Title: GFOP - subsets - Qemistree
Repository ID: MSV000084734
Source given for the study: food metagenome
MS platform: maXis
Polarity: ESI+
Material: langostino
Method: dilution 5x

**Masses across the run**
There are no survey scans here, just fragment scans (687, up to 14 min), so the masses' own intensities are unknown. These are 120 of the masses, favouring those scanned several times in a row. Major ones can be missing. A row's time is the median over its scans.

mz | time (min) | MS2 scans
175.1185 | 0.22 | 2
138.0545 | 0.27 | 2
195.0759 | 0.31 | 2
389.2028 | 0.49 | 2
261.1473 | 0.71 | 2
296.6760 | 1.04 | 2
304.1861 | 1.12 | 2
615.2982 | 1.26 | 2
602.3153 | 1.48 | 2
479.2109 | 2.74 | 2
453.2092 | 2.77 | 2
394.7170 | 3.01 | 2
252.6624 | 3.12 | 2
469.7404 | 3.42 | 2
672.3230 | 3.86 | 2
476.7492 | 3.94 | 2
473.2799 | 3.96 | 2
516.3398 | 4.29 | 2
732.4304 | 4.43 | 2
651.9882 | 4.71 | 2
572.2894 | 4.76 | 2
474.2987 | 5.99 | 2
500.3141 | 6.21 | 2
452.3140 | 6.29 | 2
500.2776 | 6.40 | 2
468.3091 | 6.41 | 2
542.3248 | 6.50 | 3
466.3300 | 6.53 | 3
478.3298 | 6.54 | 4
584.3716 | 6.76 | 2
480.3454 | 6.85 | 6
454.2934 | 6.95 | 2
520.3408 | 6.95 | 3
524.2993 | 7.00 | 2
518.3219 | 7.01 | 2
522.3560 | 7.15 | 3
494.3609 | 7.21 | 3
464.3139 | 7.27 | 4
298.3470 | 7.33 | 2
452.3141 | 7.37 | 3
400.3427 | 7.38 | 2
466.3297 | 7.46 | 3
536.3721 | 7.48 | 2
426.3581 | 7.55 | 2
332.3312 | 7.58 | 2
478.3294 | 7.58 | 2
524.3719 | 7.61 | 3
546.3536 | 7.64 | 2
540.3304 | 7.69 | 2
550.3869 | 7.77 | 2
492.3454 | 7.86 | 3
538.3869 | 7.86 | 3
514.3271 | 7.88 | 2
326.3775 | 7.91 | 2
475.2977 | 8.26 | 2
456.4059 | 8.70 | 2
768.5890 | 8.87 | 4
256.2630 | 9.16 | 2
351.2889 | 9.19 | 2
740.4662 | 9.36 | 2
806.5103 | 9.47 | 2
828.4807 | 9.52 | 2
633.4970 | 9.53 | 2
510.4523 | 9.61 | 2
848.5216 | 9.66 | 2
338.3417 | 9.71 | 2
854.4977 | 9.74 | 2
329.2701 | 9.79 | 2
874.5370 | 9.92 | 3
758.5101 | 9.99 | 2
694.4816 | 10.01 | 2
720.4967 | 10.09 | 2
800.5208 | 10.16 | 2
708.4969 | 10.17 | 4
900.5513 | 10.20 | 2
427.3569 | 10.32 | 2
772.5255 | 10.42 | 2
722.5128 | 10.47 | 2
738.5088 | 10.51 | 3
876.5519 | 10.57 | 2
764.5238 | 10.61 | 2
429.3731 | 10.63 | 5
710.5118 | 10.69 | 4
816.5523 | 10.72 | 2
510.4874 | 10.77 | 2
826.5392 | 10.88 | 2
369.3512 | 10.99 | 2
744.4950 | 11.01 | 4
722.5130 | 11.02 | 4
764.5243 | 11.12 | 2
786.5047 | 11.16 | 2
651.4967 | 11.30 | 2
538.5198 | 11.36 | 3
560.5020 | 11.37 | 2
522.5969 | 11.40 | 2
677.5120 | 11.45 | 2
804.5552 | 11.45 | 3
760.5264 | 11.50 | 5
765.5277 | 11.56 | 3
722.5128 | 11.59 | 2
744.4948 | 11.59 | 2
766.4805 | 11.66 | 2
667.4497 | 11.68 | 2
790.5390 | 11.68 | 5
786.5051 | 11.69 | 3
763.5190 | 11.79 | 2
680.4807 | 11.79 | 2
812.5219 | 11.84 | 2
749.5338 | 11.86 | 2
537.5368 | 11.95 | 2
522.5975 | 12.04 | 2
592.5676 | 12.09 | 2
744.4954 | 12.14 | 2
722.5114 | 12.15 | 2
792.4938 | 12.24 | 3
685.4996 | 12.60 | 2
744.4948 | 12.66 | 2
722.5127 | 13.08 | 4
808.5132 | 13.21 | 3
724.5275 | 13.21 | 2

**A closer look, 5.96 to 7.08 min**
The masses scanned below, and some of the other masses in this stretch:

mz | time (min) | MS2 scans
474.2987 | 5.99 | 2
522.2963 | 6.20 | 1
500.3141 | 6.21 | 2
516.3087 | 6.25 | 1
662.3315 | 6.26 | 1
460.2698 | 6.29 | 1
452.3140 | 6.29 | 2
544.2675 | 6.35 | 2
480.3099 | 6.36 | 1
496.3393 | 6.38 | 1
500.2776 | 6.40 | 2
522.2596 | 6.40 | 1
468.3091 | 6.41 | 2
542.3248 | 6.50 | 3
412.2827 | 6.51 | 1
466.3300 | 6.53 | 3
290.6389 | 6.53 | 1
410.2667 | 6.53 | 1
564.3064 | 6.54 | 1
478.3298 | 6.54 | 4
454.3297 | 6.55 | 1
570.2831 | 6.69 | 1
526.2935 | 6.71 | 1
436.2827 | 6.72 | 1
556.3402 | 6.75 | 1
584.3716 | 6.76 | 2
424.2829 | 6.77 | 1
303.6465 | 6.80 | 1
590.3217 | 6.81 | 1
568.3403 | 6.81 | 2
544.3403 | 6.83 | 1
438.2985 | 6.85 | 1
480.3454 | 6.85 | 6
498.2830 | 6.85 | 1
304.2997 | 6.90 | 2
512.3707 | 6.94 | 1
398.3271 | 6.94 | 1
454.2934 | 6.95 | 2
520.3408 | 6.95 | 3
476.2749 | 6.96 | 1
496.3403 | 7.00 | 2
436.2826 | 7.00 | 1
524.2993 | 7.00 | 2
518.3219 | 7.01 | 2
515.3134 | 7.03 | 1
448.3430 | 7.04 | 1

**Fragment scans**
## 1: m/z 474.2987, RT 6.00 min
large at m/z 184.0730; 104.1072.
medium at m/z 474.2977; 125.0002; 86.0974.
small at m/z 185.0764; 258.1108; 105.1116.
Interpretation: Ion formula probably C24H45NO6P+. (p = 0.74).
Annotated peaks:
86.0974 C5H12N+
104.1072 C5H14NO+
125.0002 C2H6O4P+
258.1108 C8H21NO6P+
474.2977 C24H45NO6P+ precursor

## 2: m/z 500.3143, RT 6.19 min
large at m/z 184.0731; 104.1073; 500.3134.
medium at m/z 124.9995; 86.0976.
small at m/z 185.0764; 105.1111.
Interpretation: Composition C26H47NO6P+; not identified further. (p = 0.97). Likely class: Glycerophospholipids.
Annotated peaks:
104.1073 C5H14NO+
124.9995 C2H6O4P+
500.3134 C26H47NO6P+ precursor

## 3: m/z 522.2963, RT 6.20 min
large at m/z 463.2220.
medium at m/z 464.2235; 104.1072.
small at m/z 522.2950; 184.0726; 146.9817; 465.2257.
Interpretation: Tentatively the lipid LPC O-18:5 (C26H46NO6P, [M+Na]+). Another ion of the same compound would help confirm this. (p = 0.65).
Annotated peaks:
104.1072 C5H14NO+
146.9817 C2H5NaO4P+
463.2220 C23H37NaO6P+ (loss of C3H9N)
522.2950 C26H46NNaO6P+ precursor

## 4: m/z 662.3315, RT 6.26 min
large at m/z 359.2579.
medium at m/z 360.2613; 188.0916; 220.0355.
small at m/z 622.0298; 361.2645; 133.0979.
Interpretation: Likely formula C31H52NO12P ([M+H]+, ion C31H53NO12P+). (p = 0.90). Likely class: Glycerophospholipids.
Candidates for C31H52NO12P [M+H]+, with the chance of each:
CCC=CCC=CCC=CCC=CCC=CCCCC(=O)OC(CO)COP(=O)(O)OCCNCC1(O)OCC(O)C(O)C1O (in silico): 0.18
CCC=CCC=CCC=CCC=CCC=CCCCC(=O)OCC(O)COP(=O)(O)OCCNCC1(O)OCC(O)C(O)C1O (in silico): 0.05
not listed: 0.77
Annotated peaks:
188.0916 C8H14NO4+
220.0355 C11H8O5+•
359.2579 C23H35O3+

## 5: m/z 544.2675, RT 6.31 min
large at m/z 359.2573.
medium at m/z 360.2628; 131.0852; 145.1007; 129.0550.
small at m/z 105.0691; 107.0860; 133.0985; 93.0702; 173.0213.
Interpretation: Composition C26H43NO9P+; not identified further. (p = 1.00). Likely class: Glycerophospholipids.
Annotated peaks:
93.0702 C7H9+
105.0691 C8H9+
107.0860 C8H11+
129.0550 C6H9O3+
131.0852 C10H11+
145.1007 C11H13+
173.0213 C3H10O6P+
359.2573 C23H35O3+ (loss of C3H8NO6P)

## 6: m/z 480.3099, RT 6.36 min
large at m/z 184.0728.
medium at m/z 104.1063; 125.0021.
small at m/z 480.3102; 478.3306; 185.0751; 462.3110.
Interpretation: lysophosphatidylcholine; LPC 15:1; C23H46NO7P; [M+H]+. The chain is known only by its carbons and double bonds.
Annotated peaks:
104.1063 C5H14NO+
480.3102 C23H47NO7P+ precursor

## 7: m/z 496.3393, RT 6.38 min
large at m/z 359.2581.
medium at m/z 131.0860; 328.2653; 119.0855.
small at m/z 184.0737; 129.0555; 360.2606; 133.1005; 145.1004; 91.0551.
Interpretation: By mass alone: 145.1004 C11H13+, 133.1005 C10H13+, 131.0860 C10H11+, 119.0855 C9H11+. Formula: undetermined. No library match.

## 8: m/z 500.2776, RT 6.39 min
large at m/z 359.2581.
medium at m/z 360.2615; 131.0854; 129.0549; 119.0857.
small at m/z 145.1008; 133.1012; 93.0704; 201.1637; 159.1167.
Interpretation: LPE 20:5, C25H42NO7P, [M+H]+; lysophosphatidylethanolamine by its class-specific fragments. The chain is known only by its carbons and double bonds.
Annotated peaks:
93.0704 C7H9+
119.0857 C9H11+
129.0549 C6H9O3+
131.0854 C10H11+
133.1012 C10H13+
145.1008 C11H13+
159.1167 C12H15+
201.1637 C15H21+
359.2581 C23H35O3+ (loss of C2H8NO4P)

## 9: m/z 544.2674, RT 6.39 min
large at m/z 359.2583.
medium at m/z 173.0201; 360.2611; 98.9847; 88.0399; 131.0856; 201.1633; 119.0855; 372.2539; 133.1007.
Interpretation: Tentatively the lipid LPS 20:5 (C26H42NO9P, [M+H]+). (p = 0.67).
Annotated peaks:
88.0399 C3H6NO2+
98.9847 H4O4P+
119.0855 C9H11+
131.0856 C10H11+
133.1007 C10H13+
173.0201 C3H10O6P+
201.1633 C15H21+
359.2583 C23H35O3+ (loss of C3H8NO6P)
372.2539 C23H34NO3+ (loss of C3H9O6P)

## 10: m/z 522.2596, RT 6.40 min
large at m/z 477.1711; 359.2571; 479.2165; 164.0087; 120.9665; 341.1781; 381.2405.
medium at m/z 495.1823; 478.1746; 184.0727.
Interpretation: Appears at about the same time as scan 8, and together they fit one molecule, C25H42NO7P, as [M+H]+ there and [M+Na]+ here. That would make the ion C25H42NNaO7P+.
Annotated peaks:
164.0087 C2H8NNaO4P+
479.2165 C23H37NaO7P+ (loss of C2H5N)

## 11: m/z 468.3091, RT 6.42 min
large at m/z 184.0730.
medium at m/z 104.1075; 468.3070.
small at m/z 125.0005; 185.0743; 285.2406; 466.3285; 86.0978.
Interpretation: Fragments are those of a lysophosphatidylcholine. Mass fits LPC 14:0, C22H46NO7P, as [M+H]+. The spectrum gives chain length, not branching or attachment site.
Annotated peaks:
104.1075 C5H14NO+
125.0005 C2H6O4P+
468.3070 C22H47NO7P+ precursor

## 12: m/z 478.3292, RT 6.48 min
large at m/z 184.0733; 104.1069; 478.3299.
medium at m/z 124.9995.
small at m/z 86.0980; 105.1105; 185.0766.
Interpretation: Composition C24H49NO6P+; not identified further. (p = 1.00). Likely class: Glycerophospholipids.
Annotated peaks:
104.1069 C5H14NO+
124.9995 C2H6O4P+
478.3299 C24H49NO6P+ precursor

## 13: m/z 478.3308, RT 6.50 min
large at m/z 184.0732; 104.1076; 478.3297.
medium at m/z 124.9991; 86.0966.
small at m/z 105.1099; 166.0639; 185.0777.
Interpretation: Composition C24H49NO6P+; not identified further. (p = 1.00). Likely class: Glycerophospholipids.
Annotated peaks:
86.0966 C5H12N+
104.1076 C5H14NO+
124.9991 C2H6O4P+
478.3297 C24H49NO6P+ precursor

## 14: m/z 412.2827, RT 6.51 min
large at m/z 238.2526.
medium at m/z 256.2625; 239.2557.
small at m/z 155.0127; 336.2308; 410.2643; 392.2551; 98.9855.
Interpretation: Composition C19H43NO6P+; not identified further. Possibly formed in the source. (p = 0.96).
Annotated peaks:
238.2526 C16H32N+
256.2625 C16H34NO+ (loss of C3H9O5P)
336.2308 C16H35NO4P+ (loss of C3H8O2)

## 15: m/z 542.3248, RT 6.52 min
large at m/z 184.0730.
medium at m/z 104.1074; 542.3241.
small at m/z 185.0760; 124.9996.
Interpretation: [M+H]+ of LPC 20:5, C28H48NO7P (rule-based lipid annotation). The chain is known only by its carbons and double bonds.
Annotated peaks:
104.1074 C5H14NO+
124.9996 C2H6O4P+
542.3241 C28H49NO7P+ precursor

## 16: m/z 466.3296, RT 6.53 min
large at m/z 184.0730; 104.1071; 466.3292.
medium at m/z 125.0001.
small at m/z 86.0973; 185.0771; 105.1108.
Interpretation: Likely formula C23H48NO6P ([M+H]+, ion C23H49NO6P+). (p = 0.96). Likely class: Glycerophospholipids.
Annotated peaks:
86.0973 C5H12N+
104.1071 C5H14NO+
125.0001 C2H6O4P+
466.3292 C23H49NO6P+ precursor

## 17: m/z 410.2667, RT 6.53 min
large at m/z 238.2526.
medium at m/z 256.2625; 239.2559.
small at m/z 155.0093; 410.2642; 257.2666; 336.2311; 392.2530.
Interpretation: Lipid LPE O-14:1 (C19H40NO6P, [M+H]+); chains and positions are not fixed. (p = 0.93).
Annotated peaks:
238.2526 C16H32N+ (loss of C3H9O6P)
256.2625 C16H34NO+ (loss of C3H7O5P)
336.2311 C16H35NO4P+ (loss of C3H6O2)
410.2642 C19H41NO6P+ precursor

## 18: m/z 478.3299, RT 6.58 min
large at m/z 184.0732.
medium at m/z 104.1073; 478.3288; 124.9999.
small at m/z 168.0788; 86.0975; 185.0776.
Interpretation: Composition C24H49NO6P+; not identified further. (p = 1.00). Likely class: Glycerophospholipids.
Annotated peaks:
104.1073 C5H14NO+
124.9999 C2H6O4P+
168.0788 C5H15NO3P+
478.3288 C24H49NO6P+ precursor

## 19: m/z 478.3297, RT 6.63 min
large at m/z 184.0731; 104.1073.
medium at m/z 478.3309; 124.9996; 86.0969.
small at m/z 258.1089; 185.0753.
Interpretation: Composition C24H49NO6P+; not identified further. (p = 1.00). Likely class: Glycerophospholipids.
Annotated peaks:
86.0969 C5H12N+
104.1073 C5H14NO+
124.9996 C2H6O4P+
258.1089 C8H21NO6P+
478.3309 C24H49NO6P+ precursor

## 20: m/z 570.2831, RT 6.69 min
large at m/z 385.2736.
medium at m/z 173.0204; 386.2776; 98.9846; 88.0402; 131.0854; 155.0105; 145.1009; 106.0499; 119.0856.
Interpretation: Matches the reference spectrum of LPS 22:6: C28H44NO9P, ion [M+H]+. The chain is known only by its carbons and double bonds. Belongs to lysophosphatidylserine.
Annotated peaks:
98.9846 H4O4P+
106.0499 C3H8NO3+
119.0856 C9H11+
131.0854 C10H11+
145.1009 C11H13+
155.0105 C3H8O5P+
173.0204 C3H10O6P+
385.2736 C25H37O3+ (loss of C3H8NO6P)

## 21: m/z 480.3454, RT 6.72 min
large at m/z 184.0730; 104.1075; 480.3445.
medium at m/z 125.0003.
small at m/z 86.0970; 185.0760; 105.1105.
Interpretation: Composition C24H51NO6P+; not identified further. (p = 1.00). Likely class: Glycerophospholipids.
Annotated peaks:
86.0970 C5H12N+
104.1075 C5H14NO+
125.0003 C2H6O4P+
480.3445 C24H51NO6P+ precursor

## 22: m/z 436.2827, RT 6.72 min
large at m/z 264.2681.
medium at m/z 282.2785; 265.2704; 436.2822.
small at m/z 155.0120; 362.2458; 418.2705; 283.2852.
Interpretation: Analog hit: LPE O-16:1 | [M+H]+ | delta -2.0157 | -H2. So [M+H]+ of C21H42NO6P. Suggests two fewer hydrogens (one more ring or double bond). The formula is firmer than the structure.
Annotated peaks:
264.2681 C18H34N+ (loss of C3H9O6P)
282.2785 C18H36NO+ (loss of C3H7O5P)
362.2458 C18H37NO4P+ (loss of C3H6O2)
418.2705 C21H41NO5P+ (loss of H2O)
436.2822 C21H43NO6P+ precursor

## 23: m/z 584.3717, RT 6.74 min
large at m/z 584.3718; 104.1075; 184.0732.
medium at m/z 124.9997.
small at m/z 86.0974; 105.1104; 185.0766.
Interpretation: [M+H]+ of LPC 23:5, C31H54NO7P (rule-based lipid annotation). The chain is known only by its carbons and double bonds.
Annotated peaks:
104.1075 C5H14NO+
124.9997 C2H6O4P+
584.3718 C31H55NO7P+ precursor

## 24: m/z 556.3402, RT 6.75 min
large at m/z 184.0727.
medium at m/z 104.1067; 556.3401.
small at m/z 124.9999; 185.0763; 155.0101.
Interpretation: Fragments are those of a lysophosphatidylcholine. Mass fits LPC 21:5, C29H50NO7P, as [M+H]+. Double-bond position and branching are not determined.
Annotated peaks:
104.1067 C5H14NO+
124.9999 C2H6O4P+
155.0101 C3H8O5P+
556.3401 C29H51NO7P+ precursor

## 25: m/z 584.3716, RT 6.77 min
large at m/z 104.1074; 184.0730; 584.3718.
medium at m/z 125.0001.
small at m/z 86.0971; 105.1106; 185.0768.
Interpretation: lysophosphatidylcholine; LPC 23:5; C31H54NO7P; [M+H]+. Double-bond position and branching are not determined.
Annotated peaks:
86.0971 C5H12N+
104.1074 C5H14NO+
125.0001 C2H6O4P+
584.3718 C31H55NO7P+ precursor

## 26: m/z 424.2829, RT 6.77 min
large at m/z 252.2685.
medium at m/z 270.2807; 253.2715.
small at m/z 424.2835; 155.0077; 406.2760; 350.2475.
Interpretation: Formula candidates: C20H43NO6P+ 0.57; C27H38NO3+ 0.15. If right, neutral C20H42NO6P, [M+H]+. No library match.

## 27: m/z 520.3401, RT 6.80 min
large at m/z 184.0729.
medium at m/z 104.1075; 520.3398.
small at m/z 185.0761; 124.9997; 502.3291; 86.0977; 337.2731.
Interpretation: Level 3: LPC 18:2 | C26H50NO7P | [M+H]+.
Annotated peaks:
104.1075 C5H14NO+
124.9997 C2H6O4P+
337.2731 C21H37O3+ (loss of C5H14NO4P)
502.3291 C26H49NO6P+ (loss of H2O)
520.3398 C26H51NO7P+ precursor

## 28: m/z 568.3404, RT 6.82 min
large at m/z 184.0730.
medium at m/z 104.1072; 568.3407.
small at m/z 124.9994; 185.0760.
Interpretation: Level 3: LPC 22:6 | C30H50NO7P | [M+H]+.
Annotated peaks:
104.1072 C5H14NO+
124.9994 C2H6O4P+
568.3407 C30H51NO7P+ precursor

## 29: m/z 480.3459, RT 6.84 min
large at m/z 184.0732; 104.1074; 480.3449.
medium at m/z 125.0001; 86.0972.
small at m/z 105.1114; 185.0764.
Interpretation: Likely formula C24H50NO6P ([M+H]+, ion C24H51NO6P+). (p = 0.97). Likely class: Glycerophospholipids.
Annotated peaks:
86.0972 C5H12N+
104.1074 C5H14NO+
125.0001 C2H6O4P+
480.3449 C24H51NO6P+ precursor

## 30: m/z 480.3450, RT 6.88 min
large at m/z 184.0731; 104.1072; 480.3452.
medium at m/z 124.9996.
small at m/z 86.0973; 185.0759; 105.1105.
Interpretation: Composition C24H51NO6P+; not identified further. (p = 1.00). Likely class: Glycerophospholipids.
Annotated peaks:
86.0973 C5H12N+
104.1072 C5H14NO+
124.9996 C2H6O4P+
480.3452 C24H51NO6P+ precursor

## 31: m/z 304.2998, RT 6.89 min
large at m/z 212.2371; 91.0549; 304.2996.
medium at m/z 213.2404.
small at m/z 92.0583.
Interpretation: [M]+ of C21H38N: Benzododecinium, CCCCCCCCCCCC[N+](C)(C)Cc1ccccc1, or an isomer much like it. (p = 0.97). Likely class: Benzene and substituted derivatives.
Annotated peaks:
91.0549 C7H7+
212.2371 C14H30N+ (loss of C7H8)
304.2996 C21H38N+ precursor

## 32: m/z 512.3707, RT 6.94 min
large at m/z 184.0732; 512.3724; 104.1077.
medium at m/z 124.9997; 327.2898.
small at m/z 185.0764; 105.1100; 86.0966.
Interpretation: Likely formula C25H54NO7P ([M+H]+, ion C25H55NO7P+). (p = 0.97). Likely class: Glycerophospholipids.
Candidates for C25H54NO7P [M+H]+, with the chance of each:
1-O-(2-methoxyhexadecyl)-glycerol-3-phosphocholine, CCCCCCCCCCCCCCC(COCC(O)COP(=O)([O-])OCC[N+](C)(C)C)OC: 0.47
not listed: 0.53
Annotated peaks:
86.0966 C5H12N+
104.1077 C5H14NO+
124.9997 C2H6O4P+
327.2898 C20H39O3+
512.3724 C25H55NO7P+ precursor

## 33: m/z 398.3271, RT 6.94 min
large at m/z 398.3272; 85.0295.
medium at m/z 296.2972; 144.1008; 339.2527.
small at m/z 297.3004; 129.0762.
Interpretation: Fragments are those of a acylcarnitine. Mass fits CAR 16:1, C23H43NO4, as [M+H]+. The chain is known only by its carbons and double bonds.
Annotated peaks:
339.2527 C20H35O4+ (loss of C3H9N)
398.3272 C23H44NO4+ precursor

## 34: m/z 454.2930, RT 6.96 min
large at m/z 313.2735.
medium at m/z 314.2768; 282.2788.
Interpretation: lysophosphatidylethanolamine; LPE 16:0; C21H44NO7P; [M+H]+.
Annotated peaks:
282.2788 C18H36NO+ (loss of C3H9O6P)
313.2735 C19H37O3+ (loss of C2H8NO4P)

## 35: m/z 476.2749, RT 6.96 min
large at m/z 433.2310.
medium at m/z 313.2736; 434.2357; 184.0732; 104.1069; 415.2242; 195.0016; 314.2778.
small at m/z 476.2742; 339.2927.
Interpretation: Elutes with scan 34, and the two masses fit one molecule, C21H44NO7P, as [M+H]+ there and [M+Na]+ here. Tentatively the lipid LPE 16:0 (C21H44NO7P, [M+Na]+). This scan alone may not settle the call. (p = 0.57).
Annotated peaks:
104.1069 C5H14NO+
313.2736 C19H37O3+ (loss of C2H7NNaO4P)
433.2310 C19H39NaO7P+ (loss of C2H5N)
476.2742 C21H44NNaO7P+ precursor

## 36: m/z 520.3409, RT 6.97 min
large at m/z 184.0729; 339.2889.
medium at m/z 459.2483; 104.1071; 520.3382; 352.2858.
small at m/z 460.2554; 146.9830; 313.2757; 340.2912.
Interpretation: Tentatively the lipid LPC 18:2 (C26H50NO7P, [M+H]+). (p = 0.59).
Annotated peaks:
104.1071 C5H14NO+
339.2889 C21H39O3+ (loss of C5H12NO4P)
352.2858 C21H38NO3+ (loss of C5H13O4P)
520.3382 C26H51NO7P+ precursor

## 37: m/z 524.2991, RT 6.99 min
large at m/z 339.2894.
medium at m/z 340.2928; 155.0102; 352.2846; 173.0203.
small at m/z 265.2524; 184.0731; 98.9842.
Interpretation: Tentative: LPS 18:1 (C24H46NO9P, [M+H]+). The chain is known only by its carbons and double bonds. Compound class: lysophosphatidylserine.
Annotated peaks:
98.9842 H4O4P+
155.0102 C3H8O5P+
173.0203 C3H10O6P+
265.2524 C18H33O+
339.2894 C21H39O3+ (loss of C3H8NO6P)
352.2846 C21H38NO3+ (loss of C3H9O6P)

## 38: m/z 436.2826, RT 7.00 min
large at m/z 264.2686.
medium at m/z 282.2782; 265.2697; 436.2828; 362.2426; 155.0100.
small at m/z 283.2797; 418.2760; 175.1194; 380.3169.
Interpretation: Appears at about the same time as scan 33, and together they fit one molecule, C23H43NO4, as [M+H]+ there and [M+K]+ here. From this scan alone: Ion formula probably C21H43NO6P+. (p = 0.67).
Annotated peaks:
155.0100 C3H8O5P+
264.2686 C18H34N+ (loss of C3H9O6P)
282.2782 C18H36NO+ (loss of C3H7O5P)
436.2828 C21H43NO6P+ precursor

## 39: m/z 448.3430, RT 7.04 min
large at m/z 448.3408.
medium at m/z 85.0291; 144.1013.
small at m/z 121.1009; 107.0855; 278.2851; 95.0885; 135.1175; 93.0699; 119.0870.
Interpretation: Composition C27H46NO4+; not identified further. (p = 1.00). Likely class: Fatty Acyls.
Annotated peaks:
85.0291 C4H5O2+
93.0699 C7H9+
107.0855 C8H11+
121.1009 C9H13+
135.1175 C10H15+
144.1013 C7H14NO2+
278.2851 C19H36N+ (loss of C8H10O4)
448.3408 C27H46NO4+ precursor

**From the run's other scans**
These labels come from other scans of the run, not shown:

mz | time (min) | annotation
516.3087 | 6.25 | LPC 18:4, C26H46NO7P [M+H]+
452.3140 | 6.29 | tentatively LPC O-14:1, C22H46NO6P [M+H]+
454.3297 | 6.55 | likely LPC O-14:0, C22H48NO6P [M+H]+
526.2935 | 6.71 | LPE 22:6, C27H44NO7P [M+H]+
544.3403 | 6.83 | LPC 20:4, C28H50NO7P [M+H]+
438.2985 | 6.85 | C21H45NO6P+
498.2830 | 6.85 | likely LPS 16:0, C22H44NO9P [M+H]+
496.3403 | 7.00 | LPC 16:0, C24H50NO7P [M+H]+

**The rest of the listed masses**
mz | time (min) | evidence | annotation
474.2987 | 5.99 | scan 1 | tentatively C24H45NO6P+
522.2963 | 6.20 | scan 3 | tentatively LPC O-18:5, C26H46NO6P [M+Na]+
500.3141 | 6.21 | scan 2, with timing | probably [M+H]+ of the molecule that gives 522.2963 (tentatively LPC O-18:5)
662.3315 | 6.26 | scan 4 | probably C31H52NO12P [M+H]+
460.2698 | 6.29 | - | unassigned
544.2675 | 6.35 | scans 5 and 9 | tentatively LPS 20:5, C26H42NO9P [M+H]+
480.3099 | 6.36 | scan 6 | LPC 15:1, C23H46NO7P [M+H]+
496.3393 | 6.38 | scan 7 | unassigned
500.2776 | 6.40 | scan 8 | LPE 20:5, C25H42NO7P [M+H]+
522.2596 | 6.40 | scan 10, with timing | probably [M+Na]+ of the molecule that gives 500.2776 (LPE 20:5)
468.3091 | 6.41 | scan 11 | LPC 14:0, C22H46NO7P [M+H]+
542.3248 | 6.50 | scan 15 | LPC 20:5, C28H48NO7P [M+H]+
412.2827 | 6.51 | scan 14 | probably C19H43NO6P+
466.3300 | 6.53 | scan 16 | probably C23H48NO6P [M+H]+
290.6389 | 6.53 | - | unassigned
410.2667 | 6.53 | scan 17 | LPE O-14:1, C19H40NO6P [M+H]+
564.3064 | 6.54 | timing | probably [M+Na]+ of the molecule that gives 542.3248 (LPC 20:5)
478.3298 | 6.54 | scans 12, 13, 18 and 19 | C24H49NO6P+
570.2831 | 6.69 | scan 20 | putatively LPS 22:6, C28H44NO9P [M+H]+
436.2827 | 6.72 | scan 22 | probably C21H42NO6P [M+H]+
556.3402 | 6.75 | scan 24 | LPC 21:5, C29H50NO7P [M+H]+
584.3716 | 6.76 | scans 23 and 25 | LPC 23:5, C31H54NO7P [M+H]+
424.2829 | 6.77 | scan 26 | unassigned
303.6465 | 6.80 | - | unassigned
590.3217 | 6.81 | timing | probably [M+Na]+ of the molecule that gives 568.3403 (LPC 22:6)
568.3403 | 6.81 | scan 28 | LPC 22:6, C30H50NO7P [M+H]+
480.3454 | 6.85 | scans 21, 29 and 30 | probably C24H50NO6P [M+H]+
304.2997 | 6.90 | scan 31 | Benzododecinium or an isomer, C21H38N [M]+, usually a lab contaminant
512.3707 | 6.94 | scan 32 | probably C25H54NO7P [M+H]+
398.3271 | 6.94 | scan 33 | CAR 16:1, C23H43NO4 [M+H]+
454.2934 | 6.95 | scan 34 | LPE 16:0, C21H44NO7P [M+H]+
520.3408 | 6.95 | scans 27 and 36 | LPC 18:2, C26H50NO7P [M+H]+
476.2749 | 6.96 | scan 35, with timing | probably [M+Na]+ of the molecule that gives 454.2934 (LPE 16:0)
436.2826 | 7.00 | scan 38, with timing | tentatively C21H43NO6P+, though it may just be [M+K]+ of the molecule that gives 398.3271 (CAR 16:1)
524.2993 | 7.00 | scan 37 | tentatively LPS 18:1 or an isomer, C24H46NO9P [M+H]+
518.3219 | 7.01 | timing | probably [M+Na]+ of the molecule that gives 496.3403 (LPC 16:0)
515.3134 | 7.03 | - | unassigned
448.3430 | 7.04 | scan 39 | C27H46NO4+

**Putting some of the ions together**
- At 6.20 min, 2 masses probably come from one molecule, tentatively LPC O-18:5 (C26H46NO6P): 522.2963 [M+Na]+ and 500.3141 [M+H]+.
- At 6.40 min, 2 masses probably come from one molecule, LPE 20:5 (C25H42NO7P): 500.2776 [M+H]+ and 522.2596 [M+Na]+.
- At 6.50 min, 2 masses probably come from one molecule, LPC 20:5 (C28H48NO7P): 542.3248 [M+H]+ and 564.3064 [M+Na]+.
- At 6.81 min, 2 masses probably come from one molecule, LPC 22:6 (C30H50NO7P): 568.3403 [M+H]+ and 590.3217 [M+Na]+.
- At 6.95 min, 2 masses probably come from one molecule, LPE 16:0 (C21H44NO7P): 454.2934 [M+H]+ and 476.2749 [M+Na]+.
- At 7.00 min, 2 masses probably come from one molecule, LPC 16:0 (C24H50NO7P): 496.3403 [M+H]+ and 518.3219 [M+Na]+.